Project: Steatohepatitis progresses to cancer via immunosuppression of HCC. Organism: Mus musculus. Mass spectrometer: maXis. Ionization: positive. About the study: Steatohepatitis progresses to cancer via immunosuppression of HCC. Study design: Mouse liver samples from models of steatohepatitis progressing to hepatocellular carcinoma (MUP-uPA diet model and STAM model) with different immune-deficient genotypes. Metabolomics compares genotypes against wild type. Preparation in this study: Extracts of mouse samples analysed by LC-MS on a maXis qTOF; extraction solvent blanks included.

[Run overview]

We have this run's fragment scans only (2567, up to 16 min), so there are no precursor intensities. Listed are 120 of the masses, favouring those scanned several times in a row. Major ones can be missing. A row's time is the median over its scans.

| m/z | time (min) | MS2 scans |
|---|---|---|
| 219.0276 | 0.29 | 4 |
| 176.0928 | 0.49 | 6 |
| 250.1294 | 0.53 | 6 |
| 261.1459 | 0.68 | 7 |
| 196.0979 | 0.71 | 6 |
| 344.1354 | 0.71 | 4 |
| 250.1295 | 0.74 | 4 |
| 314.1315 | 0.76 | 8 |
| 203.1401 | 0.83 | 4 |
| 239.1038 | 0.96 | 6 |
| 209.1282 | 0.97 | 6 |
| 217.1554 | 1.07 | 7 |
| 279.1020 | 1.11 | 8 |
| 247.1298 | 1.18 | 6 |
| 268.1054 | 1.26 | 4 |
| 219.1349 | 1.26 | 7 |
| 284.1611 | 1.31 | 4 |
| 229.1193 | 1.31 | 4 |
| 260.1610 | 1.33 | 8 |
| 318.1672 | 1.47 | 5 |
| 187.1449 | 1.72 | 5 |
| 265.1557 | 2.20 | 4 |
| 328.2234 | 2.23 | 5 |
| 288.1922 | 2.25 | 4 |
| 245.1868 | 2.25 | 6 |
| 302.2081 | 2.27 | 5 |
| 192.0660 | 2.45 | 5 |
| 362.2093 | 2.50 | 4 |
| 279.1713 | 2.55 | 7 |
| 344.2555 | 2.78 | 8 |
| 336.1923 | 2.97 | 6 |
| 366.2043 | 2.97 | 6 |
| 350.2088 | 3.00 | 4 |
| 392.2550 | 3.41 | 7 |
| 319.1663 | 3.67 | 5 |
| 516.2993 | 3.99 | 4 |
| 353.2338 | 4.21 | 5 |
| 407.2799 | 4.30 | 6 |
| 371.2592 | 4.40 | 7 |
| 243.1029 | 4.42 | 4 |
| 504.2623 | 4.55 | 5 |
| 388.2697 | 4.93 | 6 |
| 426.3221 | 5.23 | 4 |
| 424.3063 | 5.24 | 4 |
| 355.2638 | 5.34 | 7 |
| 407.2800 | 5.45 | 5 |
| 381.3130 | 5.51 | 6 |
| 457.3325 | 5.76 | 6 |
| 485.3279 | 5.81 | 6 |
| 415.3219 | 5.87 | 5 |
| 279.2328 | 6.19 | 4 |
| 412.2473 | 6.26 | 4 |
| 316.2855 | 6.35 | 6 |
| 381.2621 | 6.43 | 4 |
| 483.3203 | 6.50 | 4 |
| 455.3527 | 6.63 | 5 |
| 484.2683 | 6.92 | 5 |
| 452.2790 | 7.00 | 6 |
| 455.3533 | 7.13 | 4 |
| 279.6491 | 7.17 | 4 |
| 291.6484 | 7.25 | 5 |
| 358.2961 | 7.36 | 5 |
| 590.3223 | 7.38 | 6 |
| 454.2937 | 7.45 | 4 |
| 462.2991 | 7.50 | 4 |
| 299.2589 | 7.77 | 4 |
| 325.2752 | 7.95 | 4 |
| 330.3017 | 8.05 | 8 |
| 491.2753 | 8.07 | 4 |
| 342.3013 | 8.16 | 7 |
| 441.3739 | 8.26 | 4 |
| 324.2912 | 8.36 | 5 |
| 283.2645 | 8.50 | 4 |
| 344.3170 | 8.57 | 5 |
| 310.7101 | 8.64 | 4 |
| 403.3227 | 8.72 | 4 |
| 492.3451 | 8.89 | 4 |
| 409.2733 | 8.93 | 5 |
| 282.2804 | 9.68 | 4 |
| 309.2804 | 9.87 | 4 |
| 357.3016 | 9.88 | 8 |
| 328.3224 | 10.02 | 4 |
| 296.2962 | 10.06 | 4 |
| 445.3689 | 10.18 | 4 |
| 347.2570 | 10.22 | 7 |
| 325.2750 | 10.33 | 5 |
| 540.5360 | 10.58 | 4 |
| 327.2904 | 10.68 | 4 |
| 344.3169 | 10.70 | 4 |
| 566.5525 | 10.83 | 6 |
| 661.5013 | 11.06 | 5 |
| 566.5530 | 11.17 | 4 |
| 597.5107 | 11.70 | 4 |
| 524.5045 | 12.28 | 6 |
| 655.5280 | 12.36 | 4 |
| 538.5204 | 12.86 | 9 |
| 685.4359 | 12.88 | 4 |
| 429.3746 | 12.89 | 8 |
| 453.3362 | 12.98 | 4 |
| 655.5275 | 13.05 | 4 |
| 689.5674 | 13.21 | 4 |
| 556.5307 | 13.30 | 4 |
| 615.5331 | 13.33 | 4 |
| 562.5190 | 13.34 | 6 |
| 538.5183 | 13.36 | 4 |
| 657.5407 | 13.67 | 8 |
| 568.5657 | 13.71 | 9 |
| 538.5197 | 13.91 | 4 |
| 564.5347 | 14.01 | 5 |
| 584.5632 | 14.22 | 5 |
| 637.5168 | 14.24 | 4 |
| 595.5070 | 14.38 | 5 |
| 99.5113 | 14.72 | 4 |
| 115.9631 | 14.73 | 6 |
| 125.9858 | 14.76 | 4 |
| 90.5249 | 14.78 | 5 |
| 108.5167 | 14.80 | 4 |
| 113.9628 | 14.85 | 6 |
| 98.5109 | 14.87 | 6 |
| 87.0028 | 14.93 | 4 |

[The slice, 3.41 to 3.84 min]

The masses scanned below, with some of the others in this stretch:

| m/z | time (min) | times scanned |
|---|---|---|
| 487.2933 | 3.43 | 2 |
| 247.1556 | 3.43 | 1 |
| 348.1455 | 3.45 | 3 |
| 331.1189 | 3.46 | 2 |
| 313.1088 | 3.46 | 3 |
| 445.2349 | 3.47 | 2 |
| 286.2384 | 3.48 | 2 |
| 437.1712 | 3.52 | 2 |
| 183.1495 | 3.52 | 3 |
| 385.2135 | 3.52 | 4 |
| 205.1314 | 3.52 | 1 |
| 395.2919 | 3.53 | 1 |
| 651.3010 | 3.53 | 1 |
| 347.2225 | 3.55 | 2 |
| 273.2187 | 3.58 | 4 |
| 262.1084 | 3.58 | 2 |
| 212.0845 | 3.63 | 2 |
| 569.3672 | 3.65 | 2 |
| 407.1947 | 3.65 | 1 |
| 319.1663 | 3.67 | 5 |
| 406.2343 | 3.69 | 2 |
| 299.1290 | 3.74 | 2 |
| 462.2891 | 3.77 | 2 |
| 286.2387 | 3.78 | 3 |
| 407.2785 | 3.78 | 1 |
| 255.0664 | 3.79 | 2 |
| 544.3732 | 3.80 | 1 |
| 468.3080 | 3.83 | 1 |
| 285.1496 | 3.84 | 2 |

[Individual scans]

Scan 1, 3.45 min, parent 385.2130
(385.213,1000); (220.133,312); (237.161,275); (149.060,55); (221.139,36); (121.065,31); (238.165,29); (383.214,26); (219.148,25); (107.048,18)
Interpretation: Composition C22H29N2O4+; not identified further.
Fragment ions: 385.213 precursor; 237.161 C13H21N2O2+; 220.133 C13H18NO2+; 219.148 C13H19N2O+; 149.060 C9H9O2+; 121.065 C8H9O+; 107.048 C7H7O+

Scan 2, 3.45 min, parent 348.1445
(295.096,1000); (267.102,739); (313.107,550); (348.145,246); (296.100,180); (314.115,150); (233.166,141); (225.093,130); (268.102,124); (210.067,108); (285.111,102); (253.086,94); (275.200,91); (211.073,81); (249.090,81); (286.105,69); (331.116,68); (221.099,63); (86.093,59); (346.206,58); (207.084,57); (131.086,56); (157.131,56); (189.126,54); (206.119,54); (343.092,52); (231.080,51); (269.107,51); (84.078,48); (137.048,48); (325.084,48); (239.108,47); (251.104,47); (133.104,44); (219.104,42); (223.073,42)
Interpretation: Composition C18H22NO6+; not identified further.
Fragment ions: 348.145 precursor; 331.116 C18H19O6+ loss of NH3; 313.107 C18H17O5+ loss of H2O + NH3; 295.096 C18H15O4+ loss of 2 H2O + NH3; 286.105 C16H16NO4+ loss of C2H6O2; 285.111 C17H17O4+ loss of CH5NO2; 267.102 C17H15O3+; 253.086 C16H13O3+; 251.104 C17H15O2+; 249.090 C17H13O2+; 239.108 C16H15O2+; 231.080 C17H11O+; 206.119 C12H16NO2+; 189.126 C13H17O+; 131.086 C10H11+

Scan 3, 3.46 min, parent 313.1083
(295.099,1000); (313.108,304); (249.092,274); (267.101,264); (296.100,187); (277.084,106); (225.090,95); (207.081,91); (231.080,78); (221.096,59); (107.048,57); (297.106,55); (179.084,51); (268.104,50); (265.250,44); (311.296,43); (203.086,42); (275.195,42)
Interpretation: Composition C18H17O5+; not identified further.
Fragment ions: 313.108 precursor; 295.099 C18H15O4+ loss of H2O; 277.084 C18H13O3+ loss of 2 H2O; 267.101 C17H15O3+ loss of CH2O2; 249.092 C17H13O2+ loss of CH2O2 + H2O; 231.080 C17H11O+; 225.090 C15H13O2+ loss of C3H4O3; 221.096 C16H13O+ loss of C2H4O4; 207.081 C15H11O+; 203.086 C16H11+; 107.048 C7H7O+

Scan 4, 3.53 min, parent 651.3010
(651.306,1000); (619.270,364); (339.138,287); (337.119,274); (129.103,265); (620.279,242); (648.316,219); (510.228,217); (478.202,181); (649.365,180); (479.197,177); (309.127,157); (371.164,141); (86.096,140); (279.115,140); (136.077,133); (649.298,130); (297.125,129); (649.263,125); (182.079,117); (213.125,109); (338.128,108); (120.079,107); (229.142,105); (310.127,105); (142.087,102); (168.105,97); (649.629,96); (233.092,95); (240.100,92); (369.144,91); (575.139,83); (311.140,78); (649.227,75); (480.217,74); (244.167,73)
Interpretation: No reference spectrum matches. Formula: undetermined. Mass differences fit CH4O to 619.270. Fragments with one fitting formula: 129.103 C6H13N2O+, 86.096 C5H12N+. Commonly read as 86.096 (leucine or isoleucine immonium), though other structures fit.

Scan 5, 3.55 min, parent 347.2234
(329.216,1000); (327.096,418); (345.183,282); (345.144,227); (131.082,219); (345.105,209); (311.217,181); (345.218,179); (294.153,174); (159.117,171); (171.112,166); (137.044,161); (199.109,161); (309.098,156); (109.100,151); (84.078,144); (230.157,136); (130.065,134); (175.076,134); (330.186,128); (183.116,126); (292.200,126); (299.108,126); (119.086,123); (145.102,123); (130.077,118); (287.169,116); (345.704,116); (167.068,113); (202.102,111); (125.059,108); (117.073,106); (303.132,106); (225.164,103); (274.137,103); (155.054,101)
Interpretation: Best ion formula, uncertain: C21H31O4+. Much of the strong signal is not assigned to this ion.

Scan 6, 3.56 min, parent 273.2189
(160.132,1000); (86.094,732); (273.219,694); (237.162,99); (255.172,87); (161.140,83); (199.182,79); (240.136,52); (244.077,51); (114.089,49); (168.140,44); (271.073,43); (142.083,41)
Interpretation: C14H29N2O3+; most likely C14H28N2O3 as [M+H]+. No structure assigned. Class: Carboxylic acids and derivatives. A better scan would help confirm this.
Fragment ions: 273.219 precursor; 199.182 C11H23N2O+ loss of C3H6O2; 168.140 C10H18NO+; 160.132 C8H18NO2+

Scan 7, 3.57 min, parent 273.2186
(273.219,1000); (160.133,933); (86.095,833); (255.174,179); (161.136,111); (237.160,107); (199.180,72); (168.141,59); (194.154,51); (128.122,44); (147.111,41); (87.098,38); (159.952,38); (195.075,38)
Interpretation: Best ion formula, uncertain: C14H29N2O3+. A better scan would help confirm this.

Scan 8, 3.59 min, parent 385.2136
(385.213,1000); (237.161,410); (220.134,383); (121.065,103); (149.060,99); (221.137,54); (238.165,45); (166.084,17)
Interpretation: Composition C22H29N2O4+; not identified further.
Fragment ions: 385.213 precursor; 237.161 C13H21N2O2+; 220.134 C13H18NO2+; 149.060 C9H9O2+; 121.065 C8H9O+

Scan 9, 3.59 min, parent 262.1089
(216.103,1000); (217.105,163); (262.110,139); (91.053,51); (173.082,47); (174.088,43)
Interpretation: C14H16NO4+; most likely C14H15NO4 as [M+H]+. No structure assigned.
Fragment ions: 262.110 precursor; 216.103 C13H14NO2+ loss of CH2O2

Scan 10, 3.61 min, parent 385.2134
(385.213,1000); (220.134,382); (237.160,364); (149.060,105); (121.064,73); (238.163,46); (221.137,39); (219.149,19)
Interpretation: Composition C22H29N2O4+; not identified further.
Fragment ions: 385.213 precursor; 237.160 C13H21N2O2+; 220.134 C13H18NO2+; 219.149 C13H19N2O+; 149.060 C9H9O2+; 121.064 C8H9O+

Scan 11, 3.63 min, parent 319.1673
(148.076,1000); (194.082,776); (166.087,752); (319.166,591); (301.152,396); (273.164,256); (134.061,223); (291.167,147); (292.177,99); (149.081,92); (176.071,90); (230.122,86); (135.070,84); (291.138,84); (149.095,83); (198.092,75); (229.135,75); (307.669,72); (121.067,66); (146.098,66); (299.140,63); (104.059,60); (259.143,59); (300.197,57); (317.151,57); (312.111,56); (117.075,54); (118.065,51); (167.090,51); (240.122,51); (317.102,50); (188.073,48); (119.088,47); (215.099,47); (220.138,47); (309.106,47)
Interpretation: C17H23N2O4+; most likely C17H22N2O4 as [M+H]+. No structure assigned.
Fragment ions: 319.166 precursor; 259.143 C15H19N2O2+ loss of C2H4O2; 240.122 C12H18NO4+ loss of C5H5N; 229.135 C14H17N2O+ loss of C3H6O3; 198.092 C13H12NO+; 194.082 C10H12NO3+; 176.071 C10H10NO2+; 166.087 C9H12NO2+; 149.095 C10H13O+; 148.076 C9H10NO+; 134.061 C8H8NO+; 118.065 C8H8N+

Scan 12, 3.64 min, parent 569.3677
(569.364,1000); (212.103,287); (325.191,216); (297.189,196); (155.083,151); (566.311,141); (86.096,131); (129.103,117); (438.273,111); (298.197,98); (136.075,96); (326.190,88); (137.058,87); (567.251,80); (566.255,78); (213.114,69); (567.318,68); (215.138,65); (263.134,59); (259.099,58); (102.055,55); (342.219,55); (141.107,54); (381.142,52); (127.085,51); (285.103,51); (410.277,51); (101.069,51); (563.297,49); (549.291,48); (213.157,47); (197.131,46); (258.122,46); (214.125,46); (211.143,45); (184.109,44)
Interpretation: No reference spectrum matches. Formula: undetermined. Fragments with one fitting formula: 129.103 C6H13N2O+, 102.055 C4H8NO2+, 86.096 C5H12N+. Commonly read as 86.096 (leucine or isoleucine immonium), though other structures fit.

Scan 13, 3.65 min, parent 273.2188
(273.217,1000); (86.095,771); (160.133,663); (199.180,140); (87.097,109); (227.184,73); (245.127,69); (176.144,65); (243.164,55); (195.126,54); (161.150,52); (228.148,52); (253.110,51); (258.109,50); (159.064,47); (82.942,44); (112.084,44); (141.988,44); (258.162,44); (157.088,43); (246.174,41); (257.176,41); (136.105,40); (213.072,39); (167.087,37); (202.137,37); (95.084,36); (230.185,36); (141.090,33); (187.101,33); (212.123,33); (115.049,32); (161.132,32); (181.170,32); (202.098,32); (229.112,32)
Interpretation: Best ion formula, uncertain: C14H29N2O3+. Class: Carboxylic acids and derivatives.
Fragment ions: 273.217 precursor; 199.180 C11H23N2O+ loss of C3H6O2; 181.170 C11H21N2+ loss of C3H8O3; 176.144 C12H18N+; 161.132 C12H17+; 160.133 C8H18NO2+; 141.090 C8H13O2+; 95.084 C7H11+; 86.095 C5H12N+

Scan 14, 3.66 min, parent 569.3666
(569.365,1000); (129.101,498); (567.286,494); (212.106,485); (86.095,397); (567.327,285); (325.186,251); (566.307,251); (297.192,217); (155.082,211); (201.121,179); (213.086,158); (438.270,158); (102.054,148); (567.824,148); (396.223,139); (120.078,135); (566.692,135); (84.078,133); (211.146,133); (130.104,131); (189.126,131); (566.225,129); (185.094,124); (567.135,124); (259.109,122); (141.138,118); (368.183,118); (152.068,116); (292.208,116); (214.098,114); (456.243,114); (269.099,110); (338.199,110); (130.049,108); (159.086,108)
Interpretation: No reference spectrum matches. Formula: undetermined. Fragments with one fitting formula: 141.138 C8H17N2+, 102.054 C4H8NO2+, 86.095 C5H12N+. Commonly read as 86.095 (leucine or isoleucine immonium), though other structures fit.

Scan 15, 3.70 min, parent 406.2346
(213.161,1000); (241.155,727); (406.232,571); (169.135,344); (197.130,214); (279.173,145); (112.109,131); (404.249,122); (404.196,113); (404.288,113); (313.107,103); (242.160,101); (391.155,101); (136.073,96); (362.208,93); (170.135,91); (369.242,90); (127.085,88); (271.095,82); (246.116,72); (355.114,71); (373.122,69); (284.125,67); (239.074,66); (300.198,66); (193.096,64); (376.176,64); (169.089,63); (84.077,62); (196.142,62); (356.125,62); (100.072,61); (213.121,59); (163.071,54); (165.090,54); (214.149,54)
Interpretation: C21H32N3O5+; most likely C21H31N3O5 as [M+H]+. No structure assigned.
Fragment ions: 406.232 precursor; 362.208 C19H28N3O4+ loss of C2H4O; 300.198 C19H26NO2+; 284.125 C12H18N3O5+; 279.173 C20H23O+; 241.155 C12H21N2O3+; 213.161 C11H21N2O2+; 193.096 C10H13N2O2+; 165.090 C10H13O2+; 163.071 C5H11N2O4+

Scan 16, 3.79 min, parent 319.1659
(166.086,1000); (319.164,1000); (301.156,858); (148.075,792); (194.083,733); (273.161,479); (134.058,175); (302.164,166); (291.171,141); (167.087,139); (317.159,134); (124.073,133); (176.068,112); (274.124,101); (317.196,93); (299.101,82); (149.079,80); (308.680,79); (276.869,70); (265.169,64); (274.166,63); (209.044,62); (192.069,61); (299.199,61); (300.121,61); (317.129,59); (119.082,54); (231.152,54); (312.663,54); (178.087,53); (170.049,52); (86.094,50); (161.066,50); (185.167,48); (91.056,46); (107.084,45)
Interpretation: C17H23N2O4+; most likely C17H22N2O4 as [M+H]+. No structure assigned.
Fragment ions: 319.164 precursor; 301.156 C17H21N2O3+ loss of H2O; 291.171 C16H23N2O3+ loss of CO; 273.161 C16H21N2O2+ loss of CH2O2; 194.083 C10H12NO3+; 178.087 C10H12NO2+; 166.086 C9H12NO2+; 148.075 C9H10NO+; 119.082 C4H11N2O2+

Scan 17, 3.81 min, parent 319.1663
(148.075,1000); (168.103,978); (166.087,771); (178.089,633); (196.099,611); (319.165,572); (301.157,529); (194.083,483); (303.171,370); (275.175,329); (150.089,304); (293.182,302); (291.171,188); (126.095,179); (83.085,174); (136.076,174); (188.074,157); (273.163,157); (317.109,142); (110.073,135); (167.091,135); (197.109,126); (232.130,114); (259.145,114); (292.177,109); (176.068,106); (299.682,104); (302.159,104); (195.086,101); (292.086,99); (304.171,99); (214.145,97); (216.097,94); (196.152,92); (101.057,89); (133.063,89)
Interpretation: C17H23N2O4+; most likely C17H22N2O4 as [M+H]+. No structure assigned.
Fragment ions: 319.165 precursor; 301.157 C17H21N2O3+ loss of H2O; 291.171 C16H23N2O3+ loss of CO; 275.175 C16H23N2O2+ loss of CO2; 259.145 C15H19N2O2+ loss of C2H4O2; 214.145 C11H20NO3+; 197.109 C13H13N2+; 168.103 C9H14NO2+; 166.087 C9H12NO2+; 148.075 C9H10NO+; 136.076 C8H10NO+; 83.085 C6H11+

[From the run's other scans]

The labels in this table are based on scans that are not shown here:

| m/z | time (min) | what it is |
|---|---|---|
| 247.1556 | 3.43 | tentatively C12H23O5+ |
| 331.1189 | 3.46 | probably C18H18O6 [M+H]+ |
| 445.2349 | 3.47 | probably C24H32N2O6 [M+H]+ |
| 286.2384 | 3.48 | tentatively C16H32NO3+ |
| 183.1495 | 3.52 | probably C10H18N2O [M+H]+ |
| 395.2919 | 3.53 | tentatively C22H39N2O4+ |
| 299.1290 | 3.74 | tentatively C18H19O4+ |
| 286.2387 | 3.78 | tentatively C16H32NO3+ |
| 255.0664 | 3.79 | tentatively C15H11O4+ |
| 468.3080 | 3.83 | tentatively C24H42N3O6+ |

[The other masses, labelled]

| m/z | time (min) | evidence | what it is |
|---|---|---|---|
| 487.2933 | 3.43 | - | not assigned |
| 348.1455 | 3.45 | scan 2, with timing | probably [M+NH4]+ of the molecule that gives 331.1189 (C18H18O6) |
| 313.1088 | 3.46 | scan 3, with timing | probably [M+H-H2O]+ of the molecule that gives 331.1189 (C18H18O6) |
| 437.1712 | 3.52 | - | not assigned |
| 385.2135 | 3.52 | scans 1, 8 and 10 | C22H29N2O4+ |
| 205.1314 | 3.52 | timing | probably [M+Na]+ of the molecule that gives 183.1495 (C10H18N2O) |
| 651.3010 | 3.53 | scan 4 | not assigned |
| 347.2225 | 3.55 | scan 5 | tentatively C21H31O4+ (the spectrum may be mixed) |
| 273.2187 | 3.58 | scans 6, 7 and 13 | probably C14H28N2O3 [M+H]+ |
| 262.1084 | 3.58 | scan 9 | probably C14H15NO4 [M+H]+ |
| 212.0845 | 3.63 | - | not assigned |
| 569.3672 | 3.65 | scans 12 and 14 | not assigned |
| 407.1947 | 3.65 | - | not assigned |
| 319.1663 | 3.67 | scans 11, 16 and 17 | probably C17H22N2O4 [M+H]+ |
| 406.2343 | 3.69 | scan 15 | probably C21H31N3O5 [M+H]+ |
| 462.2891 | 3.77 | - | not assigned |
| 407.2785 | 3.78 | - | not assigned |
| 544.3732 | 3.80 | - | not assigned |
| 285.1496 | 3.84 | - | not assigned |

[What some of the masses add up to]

- At 3.46 min, 3 masses probably come from one molecule, C18H18O6: 331.1189 [M+H]+, 348.1455 [M+NH4]+ and 313.1088 [M+H-H2O]+.
- At 3.52 min, 2 masses probably come from one molecule, C10H18N2O: 183.1495 [M+H]+ and 205.1314 [M+Na]+.